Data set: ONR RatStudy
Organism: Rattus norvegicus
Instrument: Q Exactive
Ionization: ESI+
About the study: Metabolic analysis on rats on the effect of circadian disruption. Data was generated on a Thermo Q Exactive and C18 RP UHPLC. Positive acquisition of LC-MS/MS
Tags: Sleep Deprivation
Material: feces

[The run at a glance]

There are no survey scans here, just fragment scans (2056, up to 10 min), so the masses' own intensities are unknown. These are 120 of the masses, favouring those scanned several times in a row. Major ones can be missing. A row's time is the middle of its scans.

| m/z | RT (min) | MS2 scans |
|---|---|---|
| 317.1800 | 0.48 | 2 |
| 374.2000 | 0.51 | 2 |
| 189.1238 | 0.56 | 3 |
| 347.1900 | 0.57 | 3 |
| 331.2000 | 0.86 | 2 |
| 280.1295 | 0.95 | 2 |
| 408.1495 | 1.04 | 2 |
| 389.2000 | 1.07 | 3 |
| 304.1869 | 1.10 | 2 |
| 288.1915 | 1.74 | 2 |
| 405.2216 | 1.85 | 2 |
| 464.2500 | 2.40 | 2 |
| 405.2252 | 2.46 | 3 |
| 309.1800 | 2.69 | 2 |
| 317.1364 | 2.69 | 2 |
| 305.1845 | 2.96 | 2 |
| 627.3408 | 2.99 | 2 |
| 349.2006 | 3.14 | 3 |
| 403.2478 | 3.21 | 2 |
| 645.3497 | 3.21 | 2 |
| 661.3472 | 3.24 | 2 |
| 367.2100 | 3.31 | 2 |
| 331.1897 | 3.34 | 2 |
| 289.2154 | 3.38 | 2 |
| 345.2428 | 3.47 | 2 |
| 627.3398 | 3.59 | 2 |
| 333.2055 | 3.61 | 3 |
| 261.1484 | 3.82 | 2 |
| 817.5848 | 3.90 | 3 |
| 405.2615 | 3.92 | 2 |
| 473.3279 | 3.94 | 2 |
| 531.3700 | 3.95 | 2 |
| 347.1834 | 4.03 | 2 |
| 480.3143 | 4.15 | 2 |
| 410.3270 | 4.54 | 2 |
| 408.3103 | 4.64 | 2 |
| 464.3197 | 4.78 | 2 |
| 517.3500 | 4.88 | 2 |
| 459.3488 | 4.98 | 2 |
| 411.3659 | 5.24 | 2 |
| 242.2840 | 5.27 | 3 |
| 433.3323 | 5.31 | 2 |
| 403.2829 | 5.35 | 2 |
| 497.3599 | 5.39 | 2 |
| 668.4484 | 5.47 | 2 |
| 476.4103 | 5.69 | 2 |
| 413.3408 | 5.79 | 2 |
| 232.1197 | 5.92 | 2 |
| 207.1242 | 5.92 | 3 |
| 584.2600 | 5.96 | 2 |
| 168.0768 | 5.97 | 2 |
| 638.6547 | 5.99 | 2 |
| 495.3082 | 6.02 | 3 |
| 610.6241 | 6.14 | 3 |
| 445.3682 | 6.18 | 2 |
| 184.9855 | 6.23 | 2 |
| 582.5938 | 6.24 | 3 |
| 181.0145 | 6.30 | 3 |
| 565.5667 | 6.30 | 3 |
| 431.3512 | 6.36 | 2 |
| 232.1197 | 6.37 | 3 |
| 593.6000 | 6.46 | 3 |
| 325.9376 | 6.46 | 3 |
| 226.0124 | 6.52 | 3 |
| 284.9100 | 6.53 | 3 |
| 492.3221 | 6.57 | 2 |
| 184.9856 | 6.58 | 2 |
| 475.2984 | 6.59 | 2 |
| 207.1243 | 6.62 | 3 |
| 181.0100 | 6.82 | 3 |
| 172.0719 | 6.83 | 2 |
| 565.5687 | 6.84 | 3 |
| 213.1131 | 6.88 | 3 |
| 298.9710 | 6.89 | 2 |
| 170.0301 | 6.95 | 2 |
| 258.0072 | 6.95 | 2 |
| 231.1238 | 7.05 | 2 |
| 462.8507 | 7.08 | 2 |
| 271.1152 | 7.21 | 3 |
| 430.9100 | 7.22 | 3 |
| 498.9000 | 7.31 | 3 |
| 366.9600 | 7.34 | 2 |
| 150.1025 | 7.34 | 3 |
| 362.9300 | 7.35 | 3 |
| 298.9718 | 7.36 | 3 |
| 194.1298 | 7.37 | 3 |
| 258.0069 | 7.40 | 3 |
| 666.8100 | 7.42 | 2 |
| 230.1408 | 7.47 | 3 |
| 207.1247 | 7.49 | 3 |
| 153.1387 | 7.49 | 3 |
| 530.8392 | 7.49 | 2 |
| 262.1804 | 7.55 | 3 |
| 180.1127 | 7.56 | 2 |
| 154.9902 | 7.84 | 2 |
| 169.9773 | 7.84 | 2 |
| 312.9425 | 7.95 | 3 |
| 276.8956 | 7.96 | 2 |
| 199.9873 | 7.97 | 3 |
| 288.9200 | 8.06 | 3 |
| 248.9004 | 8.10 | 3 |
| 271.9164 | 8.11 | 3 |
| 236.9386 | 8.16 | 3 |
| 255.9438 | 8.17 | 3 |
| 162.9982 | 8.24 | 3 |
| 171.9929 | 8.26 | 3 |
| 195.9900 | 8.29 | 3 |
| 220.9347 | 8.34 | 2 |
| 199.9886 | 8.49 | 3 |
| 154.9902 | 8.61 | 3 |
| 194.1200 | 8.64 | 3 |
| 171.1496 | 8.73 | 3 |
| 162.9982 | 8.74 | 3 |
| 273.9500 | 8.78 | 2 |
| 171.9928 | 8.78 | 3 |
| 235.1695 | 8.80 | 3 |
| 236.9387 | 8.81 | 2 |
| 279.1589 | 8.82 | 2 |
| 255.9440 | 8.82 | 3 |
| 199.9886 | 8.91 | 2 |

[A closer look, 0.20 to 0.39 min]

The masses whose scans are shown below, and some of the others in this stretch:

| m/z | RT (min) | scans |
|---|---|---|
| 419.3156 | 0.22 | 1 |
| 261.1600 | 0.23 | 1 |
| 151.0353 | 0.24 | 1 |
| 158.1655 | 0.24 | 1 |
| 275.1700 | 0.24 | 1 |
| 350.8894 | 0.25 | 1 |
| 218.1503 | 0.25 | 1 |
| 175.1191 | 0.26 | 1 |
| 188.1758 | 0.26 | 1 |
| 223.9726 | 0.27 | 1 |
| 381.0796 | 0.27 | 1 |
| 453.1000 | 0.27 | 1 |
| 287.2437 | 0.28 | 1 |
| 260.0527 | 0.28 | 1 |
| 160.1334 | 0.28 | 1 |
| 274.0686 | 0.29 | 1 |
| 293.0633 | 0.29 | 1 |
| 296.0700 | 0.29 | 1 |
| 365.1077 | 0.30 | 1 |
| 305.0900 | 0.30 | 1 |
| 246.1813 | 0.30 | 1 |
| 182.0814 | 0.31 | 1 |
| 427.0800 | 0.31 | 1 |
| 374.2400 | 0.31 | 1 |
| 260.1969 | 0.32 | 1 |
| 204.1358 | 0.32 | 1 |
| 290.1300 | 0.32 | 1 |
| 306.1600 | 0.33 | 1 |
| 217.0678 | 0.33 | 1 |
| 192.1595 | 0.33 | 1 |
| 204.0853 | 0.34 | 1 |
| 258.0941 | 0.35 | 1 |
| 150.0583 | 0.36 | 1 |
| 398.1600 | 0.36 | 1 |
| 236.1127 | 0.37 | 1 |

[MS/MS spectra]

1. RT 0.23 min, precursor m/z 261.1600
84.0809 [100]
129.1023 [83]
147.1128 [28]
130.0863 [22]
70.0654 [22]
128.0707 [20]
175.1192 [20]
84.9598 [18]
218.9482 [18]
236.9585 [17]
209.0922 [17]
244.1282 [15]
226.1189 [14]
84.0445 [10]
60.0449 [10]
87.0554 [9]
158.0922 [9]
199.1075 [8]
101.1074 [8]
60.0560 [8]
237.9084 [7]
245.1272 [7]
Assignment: Formula candidates: C15H21N2O2+, score 0.80. Under C15H21N2O2+: assigned ions: 245.1272 C14H17N2O2+, 147.1128 C6H15N2O2+, 130.0863 C6H12NO2+, 129.1023 C6H13N2O+, 128.0707 C6H10NO2+, 101.1074 C5H13N2+, 87.0554 C3H7N2O+, 84.0809 C5H10N+, 84.0445 C4H6NO+, 70.0654 C4H8N+, 60.0449 C2H6NO+. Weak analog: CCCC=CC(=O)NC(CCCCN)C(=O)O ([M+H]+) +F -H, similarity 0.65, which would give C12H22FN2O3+.

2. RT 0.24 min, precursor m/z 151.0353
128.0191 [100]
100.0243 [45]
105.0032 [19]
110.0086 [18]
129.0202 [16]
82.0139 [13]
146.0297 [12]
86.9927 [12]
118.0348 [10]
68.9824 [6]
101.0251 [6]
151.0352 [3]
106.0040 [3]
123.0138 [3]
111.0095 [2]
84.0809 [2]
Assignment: Probably not a sample metabolite as such: magnesium adduct ion, MgC5H7N2O2+.

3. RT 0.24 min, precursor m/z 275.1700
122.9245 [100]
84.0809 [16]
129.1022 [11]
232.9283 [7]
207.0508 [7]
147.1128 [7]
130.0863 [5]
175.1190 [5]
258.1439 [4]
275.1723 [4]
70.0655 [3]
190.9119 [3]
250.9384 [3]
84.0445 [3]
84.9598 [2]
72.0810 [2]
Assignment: Fragments with one fitting formula: 147.1128 C6H15N2O2+, 84.0809 C5H10N+.

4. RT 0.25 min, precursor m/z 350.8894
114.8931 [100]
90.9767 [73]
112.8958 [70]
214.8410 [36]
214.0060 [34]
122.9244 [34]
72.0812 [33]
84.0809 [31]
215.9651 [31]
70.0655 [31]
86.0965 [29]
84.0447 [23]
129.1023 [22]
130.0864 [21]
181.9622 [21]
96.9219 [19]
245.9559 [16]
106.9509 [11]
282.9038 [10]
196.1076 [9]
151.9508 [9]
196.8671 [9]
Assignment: Likely inorganic or metal-containing ion. This scan alone may not settle the call.

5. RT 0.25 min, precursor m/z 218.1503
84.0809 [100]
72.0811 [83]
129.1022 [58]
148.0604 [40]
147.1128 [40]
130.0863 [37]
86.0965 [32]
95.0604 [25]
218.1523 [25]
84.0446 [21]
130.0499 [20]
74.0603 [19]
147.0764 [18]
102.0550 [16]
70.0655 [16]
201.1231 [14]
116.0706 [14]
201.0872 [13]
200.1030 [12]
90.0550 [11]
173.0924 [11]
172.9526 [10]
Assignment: Level 3: related to the [M+H]+ ion of Lysyl-Isoleucine, CCC(C)C(NC(=O)C(N)CCCCN)C(=O)O, with -C3H6 (-42.0470 Da). (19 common, 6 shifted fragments) Ion C9H20N3O3+, neutral C9H19N3O3. The link is tentative.
Peaks: 218.1523 = C9H20N3O3+ precursor | 201.1231 = C9H17N2O3+ | 173.0924 = C7H13N2O3+ | 147.1128 = C6H15N2O2+ | 147.0764 = C5H11N2O3+ | 130.0863 = C6H12NO2+ | 130.0499 = C5H8NO3+ | 129.1022 = C6H13N2O+ | 116.0706 = C5H10NO2+ | 102.0550 = C4H8NO2+ | 90.0550 = C3H8NO2+ | 86.0965 = C5H12N+ | 84.0809 = C5H10N+ | 84.0446 = C4H6NO+ | 74.0603 = C3H8NO+ | 72.0811 = C4H10N+ | 70.0655 = C4H8N+

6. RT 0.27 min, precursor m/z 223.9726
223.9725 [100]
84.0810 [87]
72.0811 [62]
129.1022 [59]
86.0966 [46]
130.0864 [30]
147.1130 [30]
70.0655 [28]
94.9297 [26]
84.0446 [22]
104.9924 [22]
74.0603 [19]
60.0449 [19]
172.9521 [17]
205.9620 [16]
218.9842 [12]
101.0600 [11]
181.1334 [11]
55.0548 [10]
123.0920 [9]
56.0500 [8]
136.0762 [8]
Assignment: Mass differences fit H2O to 205.9620, C5H7NO3 to 94.9297.

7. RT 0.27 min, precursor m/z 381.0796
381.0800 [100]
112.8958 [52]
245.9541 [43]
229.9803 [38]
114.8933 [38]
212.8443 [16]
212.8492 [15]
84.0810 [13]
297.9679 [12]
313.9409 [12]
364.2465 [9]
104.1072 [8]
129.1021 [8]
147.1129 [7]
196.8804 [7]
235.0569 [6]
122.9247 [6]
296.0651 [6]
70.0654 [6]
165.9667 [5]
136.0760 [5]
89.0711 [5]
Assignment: Likely inorganic or metal-containing ion.

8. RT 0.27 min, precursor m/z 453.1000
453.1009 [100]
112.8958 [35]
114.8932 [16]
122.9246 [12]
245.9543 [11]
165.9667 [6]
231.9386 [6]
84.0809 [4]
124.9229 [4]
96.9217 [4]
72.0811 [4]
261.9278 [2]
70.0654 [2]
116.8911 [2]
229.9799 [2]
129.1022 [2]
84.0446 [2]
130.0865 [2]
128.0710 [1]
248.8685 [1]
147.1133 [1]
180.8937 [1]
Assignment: Fragments with one fitting formula: 84.0809 C5H10N+, 72.0811 C4H10N+, 70.0654 C4H8N+.

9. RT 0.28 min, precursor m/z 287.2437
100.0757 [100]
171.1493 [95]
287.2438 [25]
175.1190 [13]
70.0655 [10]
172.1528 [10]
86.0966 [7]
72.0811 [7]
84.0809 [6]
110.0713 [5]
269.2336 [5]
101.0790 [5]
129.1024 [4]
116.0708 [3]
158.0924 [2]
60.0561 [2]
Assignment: Likely N1,N12-Diacetylspermine, CC(=O)NCCCNCCCCNCCCNC(C)=O (C14H30N4O2, [M+H]+). Likely class: Carboximidic acids and derivatives.
Structure candidates for C14H30N4O2 [M+H]+, most likely first: N1,N12-Diacetylspermine, CC(=O)NCCCNCCCCNCCCNC(C)=O 72% | not listed 28%
Peaks: 287.2438 = C14H31N4O2+ precursor | 269.2336 = C14H29N4O+ | 175.1190 = C6H15N4O2+ | 171.1493 = C9H19N2O+ from *CCCCNCCCNC(C)=O | 110.0713 = C5H8N3+ | 100.0757 = C5H10NO+ from *CCCNC(C)=O | 86.0966 = C5H12N+ | 84.0809 = C5H10N+ | 72.0811 = C4H10N+ | 70.0655 = C4H8N+

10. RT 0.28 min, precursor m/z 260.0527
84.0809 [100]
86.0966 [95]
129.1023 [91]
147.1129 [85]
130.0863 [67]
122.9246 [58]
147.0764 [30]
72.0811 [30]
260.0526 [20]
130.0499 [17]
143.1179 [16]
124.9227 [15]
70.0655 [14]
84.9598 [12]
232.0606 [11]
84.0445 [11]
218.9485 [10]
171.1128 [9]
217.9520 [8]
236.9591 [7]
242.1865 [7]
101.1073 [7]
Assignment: Ion formula probably C11H11NNaO5+. Another ion of the same compound would help confirm this. Some main peaks are unassigned, so the spectrum may be mixed.

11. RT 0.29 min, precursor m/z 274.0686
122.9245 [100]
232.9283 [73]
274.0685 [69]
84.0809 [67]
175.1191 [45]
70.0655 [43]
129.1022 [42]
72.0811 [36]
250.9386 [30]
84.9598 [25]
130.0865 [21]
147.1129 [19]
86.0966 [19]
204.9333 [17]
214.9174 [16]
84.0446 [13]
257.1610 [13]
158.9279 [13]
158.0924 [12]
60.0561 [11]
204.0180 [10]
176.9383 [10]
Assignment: Fragments with one fitting formula: 158.0924 C6H12N3O2+, 86.0966 C5H12N+, 84.0809 C5H10N+, 84.0446 C4H6NO+, 72.0811 C4H10N+, 70.0655 C4H8N+.

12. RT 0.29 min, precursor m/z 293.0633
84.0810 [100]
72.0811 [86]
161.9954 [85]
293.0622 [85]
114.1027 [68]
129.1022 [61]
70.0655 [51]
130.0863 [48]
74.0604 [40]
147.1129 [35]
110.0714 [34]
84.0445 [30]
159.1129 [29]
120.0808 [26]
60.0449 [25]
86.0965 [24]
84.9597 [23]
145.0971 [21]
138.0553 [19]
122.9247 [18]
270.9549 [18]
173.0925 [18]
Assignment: Fragments with one fitting formula: 145.0971 C6H13N2O2+, 138.0553 C7H8NO2+, 86.0965 C5H12N+, 84.0810 C5H10N+, 84.0445 C4H6NO+, 74.0604 C3H8NO+, 72.0811 C4H10N+, 70.0655 C4H8N+, 60.0449 C2H6NO+.

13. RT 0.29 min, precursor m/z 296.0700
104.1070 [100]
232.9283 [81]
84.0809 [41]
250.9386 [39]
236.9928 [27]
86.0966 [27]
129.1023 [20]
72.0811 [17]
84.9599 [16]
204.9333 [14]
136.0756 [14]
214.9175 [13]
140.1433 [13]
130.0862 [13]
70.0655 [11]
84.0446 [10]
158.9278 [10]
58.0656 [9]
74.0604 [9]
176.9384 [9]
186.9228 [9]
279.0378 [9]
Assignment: Fragments with one fitting formula: 86.0966 C5H12N+, 84.0809 C5H10N+, 84.0446 C4H6NO+, 74.0604 C3H8NO+, 72.0811 C4H10N+, 70.0655 C4H8N+, 58.0656 C3H8N+.

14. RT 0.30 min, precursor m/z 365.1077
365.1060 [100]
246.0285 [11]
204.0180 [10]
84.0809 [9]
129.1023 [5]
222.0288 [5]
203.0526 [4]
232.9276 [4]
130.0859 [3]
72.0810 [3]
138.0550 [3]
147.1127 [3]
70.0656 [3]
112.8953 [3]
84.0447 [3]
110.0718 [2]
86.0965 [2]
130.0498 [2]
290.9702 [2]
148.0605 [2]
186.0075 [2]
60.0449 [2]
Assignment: Probably not a sample metabolite as such: iron adduct ion, FeC14H29O5S+.

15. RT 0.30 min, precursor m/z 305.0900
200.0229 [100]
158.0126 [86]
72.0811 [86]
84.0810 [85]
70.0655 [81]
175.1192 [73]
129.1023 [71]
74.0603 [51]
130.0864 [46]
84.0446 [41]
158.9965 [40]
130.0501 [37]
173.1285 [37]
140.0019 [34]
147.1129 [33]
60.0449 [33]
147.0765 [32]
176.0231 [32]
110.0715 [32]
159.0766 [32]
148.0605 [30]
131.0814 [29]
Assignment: Fragments with one fitting formula: 159.0766 C6H11N2O3+, 147.1129 C6H15N2O2+, 147.0765 C5H11N2O3+, 131.0814 C5H11N2O2+, 130.0501 C5H8NO3+, 84.0810 C5H10N+, 84.0446 C4H6NO+, 74.0603 C3H8NO+, 72.0811 C4H10N+, 70.0655 C4H8N+, 60.0449 C2H6NO+. Formula candidates: C11H18N2O6P+, score 0.26.

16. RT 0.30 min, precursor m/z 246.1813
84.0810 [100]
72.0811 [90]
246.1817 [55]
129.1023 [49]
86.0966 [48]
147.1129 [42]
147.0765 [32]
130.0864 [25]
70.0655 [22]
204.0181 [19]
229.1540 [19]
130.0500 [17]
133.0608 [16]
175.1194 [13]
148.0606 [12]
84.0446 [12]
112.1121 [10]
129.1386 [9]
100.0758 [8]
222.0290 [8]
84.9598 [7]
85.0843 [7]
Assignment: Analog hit: Lysyl-Isoleucine | CCC(C)C(NC(=O)C(N)CCCCN)C(=O)O | [M+H]+ | delta -14.0157 | -CH2. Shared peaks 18, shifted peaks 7. Likely C11H23N3O3, observed as [M+H]+. The link is tentative.
Peaks: 246.1817 = C11H24N3O3+ precursor | 229.1540 = C11H21N2O3+ | 147.1129 = C6H15N2O2+ | 147.0765 = C5H11N2O3+ | 133.0608 = C4H9N2O3+ | 130.0864 = C6H12NO2+ | 130.0500 = C5H8NO3+ | 129.1023 = C6H13N2O+ | 100.0758 = C5H10NO+ | 86.0966 = C5H12N+ | 84.0810 = C5H10N+ | 84.0446 = C4H6NO+ | 72.0811 = C4H10N+ | 70.0655 = C4H8N+

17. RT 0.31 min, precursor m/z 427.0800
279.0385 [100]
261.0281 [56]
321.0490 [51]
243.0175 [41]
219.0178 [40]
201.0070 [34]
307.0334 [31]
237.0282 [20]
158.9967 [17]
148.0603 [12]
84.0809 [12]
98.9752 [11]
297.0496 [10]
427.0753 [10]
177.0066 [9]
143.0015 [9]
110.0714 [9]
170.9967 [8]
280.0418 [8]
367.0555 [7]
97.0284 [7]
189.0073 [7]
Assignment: Formula candidates: C17H19N2O9S+, score 0.53. Top candidate: [M+H]+ of C17H18N2O9S. Under C17H19N2O9S+: peaks explained: 321.0490 C17H9N2O5+, 297.0496 C15H9N2O5+, 243.0175 C6H11O8S+, 201.0070 C4H9O7S+, 189.0073 C3H9O7S+, 170.9967 C3H7O6S+, 158.9967 C2H7O6S+, 148.0603 C5H10NO4+, 143.0015 C2H7O5S+, 98.9752 H3O4S+, 97.0284 C5H5O2+, 84.0809 C5H10N+.

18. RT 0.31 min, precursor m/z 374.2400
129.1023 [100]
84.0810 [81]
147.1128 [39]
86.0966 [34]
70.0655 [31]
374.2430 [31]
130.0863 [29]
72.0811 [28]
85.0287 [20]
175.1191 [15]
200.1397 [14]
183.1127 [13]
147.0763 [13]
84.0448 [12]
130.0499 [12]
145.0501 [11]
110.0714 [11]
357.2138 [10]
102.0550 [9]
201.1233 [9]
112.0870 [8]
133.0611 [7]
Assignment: Tentatively asparagylleucyllysine, CC(C)CC(NC(=O)C(N)CC(N)=O)C(=O)NC(CCCCN)C(=O)O or a related isomer (C16H31N5O5, [M+H]+). Likely class: Polypeptides.
Structure candidates for C16H31N5O5 [M+H]+, most likely first: asparagylleucyllysine, CC(C)CC(NC(=O)C(N)CC(N)=O)C(=O)NC(CCCCN)C(=O)O 21% | asparagylisoleucyllysine, CCC(C)C(NC(=O)C(N)CC(N)=O)C(=O)NC(CCCCN)C(=O)O 7% | not listed 72%
Peaks: 374.2430 = C16H32N5O5+ precursor | 357.2138 = C16H29N4O5+ | 201.1233 = C9H17N2O3+ | 200.1397 = C9H18N3O2+ | 183.1127 = C9H15N2O2+ | 175.1191 = C6H15N4O2+ | 147.1128 = C6H15N2O2+ | 147.0763 = C5H11N2O3+ | 133.0611 = C4H9N2O3+ | 130.0863 = C6H12NO2+ | 130.0499 = C5H8NO3+ | 129.1023 = C6H13N2O+ | 112.0870 = C5H10N3+ | 110.0714 = C5H8N3+ | 102.0550 = C4H8NO2+ | 86.0966 = C5H12N+ | 85.0287 = C4H5O2+ | 84.0810 = C5H10N+ | 84.0448 = C4H6NO+ | 72.0811 = C4H10N+ | 70.0655 = C4H8N+

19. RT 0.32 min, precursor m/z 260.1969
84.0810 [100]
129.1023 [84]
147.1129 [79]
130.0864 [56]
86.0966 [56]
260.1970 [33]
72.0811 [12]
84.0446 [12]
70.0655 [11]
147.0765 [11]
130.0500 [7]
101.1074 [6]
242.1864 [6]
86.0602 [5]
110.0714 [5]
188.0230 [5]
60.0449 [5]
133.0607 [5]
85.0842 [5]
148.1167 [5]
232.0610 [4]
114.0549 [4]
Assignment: C12H26N3O3+; most likely C12H25N3O3 as [M+H]+. No structure assigned. Likely class: Carboxylic acids and derivatives.
Structure candidates for C12H25N3O3 [M+H]+, most likely first: isoleucyl-lysine, CCC(C)C(N)C(=O)NC(CCCCN)C(=O)O 20% | leucyllysine, CC(C)CC(N)C(=O)NC(CCCCN)C(=O)O 12% | not listed 68%
Peaks: 260.1970 = C12H26N3O3+ precursor | 242.1864 = C12H24N3O2+ | 147.1129 = C6H15N2O2+ | 147.0765 = C5H11N2O3+ | 133.0607 = C4H9N2O3+ | 130.0864 = C6H12NO2+ | 130.0500 = C5H8NO3+ | 129.1023 = C6H13N2O+ | 114.0549 = C5H8NO2+ | 110.0714 = C5H8N3+ | 101.1074 = C5H13N2+ | 86.0966 = C5H12N+ | 86.0602 = C4H8NO+ | 84.0810 = C5H10N+ | 84.0446 = C4H6NO+ | 72.0811 = C4H10N+ | 70.0655 = C4H8N+ | 60.0449 = C2H6NO+

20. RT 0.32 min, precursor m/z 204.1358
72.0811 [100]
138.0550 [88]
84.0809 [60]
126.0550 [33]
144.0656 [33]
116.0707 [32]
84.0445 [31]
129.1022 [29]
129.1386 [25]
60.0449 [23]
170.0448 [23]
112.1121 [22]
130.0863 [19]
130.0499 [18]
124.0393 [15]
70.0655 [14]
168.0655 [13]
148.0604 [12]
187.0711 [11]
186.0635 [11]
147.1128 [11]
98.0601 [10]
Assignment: Fragments with one fitting formula: 147.1128 C6H15N2O2+, 144.0656 C6H10NO3+, 130.0499 C5H8NO3+, 129.1386 C7H17N2+, 116.0707 C5H10NO2+, 112.1121 C7H14N+, 84.0809 C5H10N+, 84.0445 C4H6NO+, 72.0811 C4H10N+, 70.0655 C4H8N+, 60.0449 C2H6NO+.

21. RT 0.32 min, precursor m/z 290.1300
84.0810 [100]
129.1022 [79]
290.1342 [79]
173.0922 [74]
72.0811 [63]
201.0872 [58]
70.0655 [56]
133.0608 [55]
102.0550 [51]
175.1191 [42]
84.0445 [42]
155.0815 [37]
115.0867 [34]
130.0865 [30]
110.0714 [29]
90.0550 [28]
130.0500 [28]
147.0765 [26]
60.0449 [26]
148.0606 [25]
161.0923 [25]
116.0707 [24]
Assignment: Fragments with one fitting formula: 147.0765 C5H11N2O3+, 115.0867 C5H11N2O+, 90.0550 C3H8NO2+, 84.0810 C5H10N+, 84.0445 C4H6NO+, 72.0811 C4H10N+, 70.0655 C4H8N+, 60.0449 C2H6NO+.

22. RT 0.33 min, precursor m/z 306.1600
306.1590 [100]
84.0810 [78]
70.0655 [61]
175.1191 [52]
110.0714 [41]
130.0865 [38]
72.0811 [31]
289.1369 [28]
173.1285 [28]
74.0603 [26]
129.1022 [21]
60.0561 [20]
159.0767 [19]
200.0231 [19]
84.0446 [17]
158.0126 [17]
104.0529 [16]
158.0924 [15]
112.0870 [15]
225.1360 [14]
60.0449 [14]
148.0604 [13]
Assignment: Formula candidates: C11H24N5O3S+, score 0.83. Top candidate: [M+H]+ of C11H23N5O3S. Under C11H24N5O3S+: assigned ions: 225.1360 C10H17N4O2+, 175.1191 C6H15N4O2+, 173.1285 C8H17N2O2+, 159.0767 C6H11N2O3+, 158.0924 C6H12N3O2+, 130.0865 C6H12NO2+, 129.1022 C6H13N2O+, 112.0870 C5H10N3+, 110.0714 C5H8N3+, 104.0529 C4H10NS+, 84.0810 C5H10N+, 84.0446 C4H6NO+, 74.0603 C3H8NO+, 72.0811 C4H10N+, 70.0655 C4H8N+, 60.0449 C2H6NO+.

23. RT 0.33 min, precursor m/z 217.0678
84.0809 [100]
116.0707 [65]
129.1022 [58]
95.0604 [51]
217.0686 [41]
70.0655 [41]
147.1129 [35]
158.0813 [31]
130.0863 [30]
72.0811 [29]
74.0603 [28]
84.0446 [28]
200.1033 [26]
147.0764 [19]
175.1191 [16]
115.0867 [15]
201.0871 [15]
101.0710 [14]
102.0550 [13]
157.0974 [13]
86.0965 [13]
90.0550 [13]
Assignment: Fragments with one fitting formula: 147.0764 C5H11N2O3+, 101.0710 C4H9N2O+, 95.0604 C5H7N2+, 84.0446 C4H6NO+.

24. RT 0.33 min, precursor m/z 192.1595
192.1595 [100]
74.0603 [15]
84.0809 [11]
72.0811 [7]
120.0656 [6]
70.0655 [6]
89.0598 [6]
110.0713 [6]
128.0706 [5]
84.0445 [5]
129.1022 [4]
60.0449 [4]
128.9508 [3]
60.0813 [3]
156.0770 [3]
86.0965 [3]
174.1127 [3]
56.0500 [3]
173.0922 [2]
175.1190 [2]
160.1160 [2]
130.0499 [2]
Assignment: Ion formula probably C9H22NO3+.
Structure candidates for C9H22NO3 [M]+, most likely first: 2-[2-(2-hydroxyethoxy)ethoxy]ethyl-trimethylazanium, C[N+](C)(C)CCOCCOCCO 42% | not listed 58%
Peaks: 192.1595 = C9H22NO3+ precursor | 120.0656 = C4H10NO3+ | 89.0598 = C4H9O2+ | 86.0965 = C5H12N+ | 84.0809 = C5H10N+ | 84.0445 = C4H6NO+ | 74.0603 = C3H8NO+ | 72.0811 = C4H10N+ | 70.0655 = C4H8N+ | 60.0813 = C3H10N+ | 60.0449 = C2H6NO+ | 56.0500 = C3H6N+

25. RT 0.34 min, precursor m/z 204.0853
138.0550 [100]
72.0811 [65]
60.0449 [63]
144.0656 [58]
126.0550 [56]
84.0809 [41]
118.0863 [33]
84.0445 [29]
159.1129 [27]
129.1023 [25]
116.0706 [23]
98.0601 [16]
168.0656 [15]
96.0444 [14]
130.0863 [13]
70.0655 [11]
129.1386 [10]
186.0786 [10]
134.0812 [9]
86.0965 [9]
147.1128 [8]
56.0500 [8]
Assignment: The ion is C8H14NO5+. Likely class: Organooxygen compounds. Possibly formed in the source.
Peaks: 168.0656 = C8H10NO3+ | 144.0656 = C6H10NO3+ | 138.0550 = C7H8NO2+ | 134.0812 = C5H12NO3+ | 130.0863 = C6H12NO2+ | 126.0550 = C6H8NO2+ | 118.0863 = C5H12NO2+ | 116.0706 = C5H10NO2+ | 98.0601 = C5H8NO+ | 96.0444 = C5H6NO+ | 86.0965 = C5H12N+ | 84.0809 = C5H10N+ | 84.0445 = C4H6NO+ | 72.0811 = C4H10N+ | 70.0655 = C4H8N+ | 60.0449 = C2H6NO+ | 56.0500 = C3H6N+

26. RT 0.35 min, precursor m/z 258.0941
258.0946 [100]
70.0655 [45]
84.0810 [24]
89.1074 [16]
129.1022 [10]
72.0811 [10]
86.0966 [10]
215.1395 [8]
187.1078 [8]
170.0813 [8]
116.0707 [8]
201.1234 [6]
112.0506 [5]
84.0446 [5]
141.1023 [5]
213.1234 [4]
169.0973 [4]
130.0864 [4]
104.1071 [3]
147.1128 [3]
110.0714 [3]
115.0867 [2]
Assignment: Tentatively Methyl 2-acetamido-2-deoxy-glucopyranoside, COC1OC(CO)C(O)C(O)C1NC(C)=O or a related isomer (C9H17NO6, [M+Na]+). Likely class: Organooxygen compounds. Another ion of the same compound would help confirm this.
Peaks: 258.0946 = C9H17NNaO6+ precursor | 170.0813 = C8H12NO3+ | 130.0864 = C6H12NO2+ | 116.0707 = C5H10NO2+ | 104.1071 = C5H14NO+ | 86.0966 = C5H12N+ | 84.0810 = C5H10N+ | 84.0446 = C4H6NO+ | 72.0811 = C4H10N+ | 70.0655 = C4H8N+

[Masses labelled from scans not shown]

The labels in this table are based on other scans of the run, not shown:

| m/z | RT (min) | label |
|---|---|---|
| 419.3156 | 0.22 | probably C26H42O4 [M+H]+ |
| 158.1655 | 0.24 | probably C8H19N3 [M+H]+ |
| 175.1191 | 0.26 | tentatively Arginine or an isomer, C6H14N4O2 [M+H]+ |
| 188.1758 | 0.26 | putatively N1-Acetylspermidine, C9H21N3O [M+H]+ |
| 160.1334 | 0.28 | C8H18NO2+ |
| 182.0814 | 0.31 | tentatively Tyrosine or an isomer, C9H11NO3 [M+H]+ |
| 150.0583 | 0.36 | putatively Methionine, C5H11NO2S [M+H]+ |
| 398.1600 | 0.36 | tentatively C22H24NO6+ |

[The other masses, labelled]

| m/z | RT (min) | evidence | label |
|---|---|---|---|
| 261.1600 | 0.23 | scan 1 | unassigned |
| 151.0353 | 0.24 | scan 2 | probably a magnesium adduct ion |
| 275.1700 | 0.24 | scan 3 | unassigned |
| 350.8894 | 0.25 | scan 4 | probably an inorganic or metal-containing ion |
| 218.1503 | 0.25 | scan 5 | probably C9H19N3O3 [M+H]+ |
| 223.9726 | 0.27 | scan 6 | unassigned |
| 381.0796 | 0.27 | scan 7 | probably an inorganic or metal-containing ion |
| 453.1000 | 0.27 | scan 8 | unassigned |
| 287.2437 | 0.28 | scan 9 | likely N1,N12-Diacetylspermine, C14H30N4O2 [M+H]+ |
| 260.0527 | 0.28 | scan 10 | tentatively C11H11NNaO5+ (the spectrum may be mixed) |
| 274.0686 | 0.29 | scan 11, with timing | probably [M+K]+ of the molecule that gives 258.0941 (tentatively Methyl 2-acetamido-2-deoxy-glucopyranoside or an isomer) |
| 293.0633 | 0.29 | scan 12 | unassigned |
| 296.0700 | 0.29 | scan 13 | unassigned |
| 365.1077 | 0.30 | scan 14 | probably an iron adduct ion |
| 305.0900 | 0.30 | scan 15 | unassigned |
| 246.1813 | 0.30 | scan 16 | probably C11H23N3O3 [M+H]+ |
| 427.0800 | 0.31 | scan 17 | unassigned |
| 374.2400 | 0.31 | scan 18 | tentatively asparagylleucyllysine or an isomer, C16H31N5O5 [M+H]+ |
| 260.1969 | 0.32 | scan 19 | probably C12H25N3O3 [M+H]+ |
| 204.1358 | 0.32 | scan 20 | unassigned |
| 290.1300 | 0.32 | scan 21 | unassigned |
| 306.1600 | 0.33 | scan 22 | unassigned |
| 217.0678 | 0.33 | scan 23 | unassigned |
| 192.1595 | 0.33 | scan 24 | tentatively C9H22NO3+ |
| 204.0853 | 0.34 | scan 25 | C8H14NO5+ |
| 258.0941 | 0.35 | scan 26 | tentatively Methyl 2-acetamido-2-deoxy-glucopyranoside or an isomer, C9H17NO6 [M+Na]+ |
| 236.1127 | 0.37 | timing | probably [M+H]+ of the molecule that gives 258.0941 (tentatively Methyl 2-acetamido-2-deoxy-glucopyranoside or an isomer) |

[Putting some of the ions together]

- At 0.35 min, 3 masses probably come from one molecule, tentatively Methyl 2-acetamido-2-deoxy-glucopyranoside or an isomer (C9H17NO6): 258.0941 [M+Na]+, 236.1127 [M+H]+ and 274.0686 [M+K]+.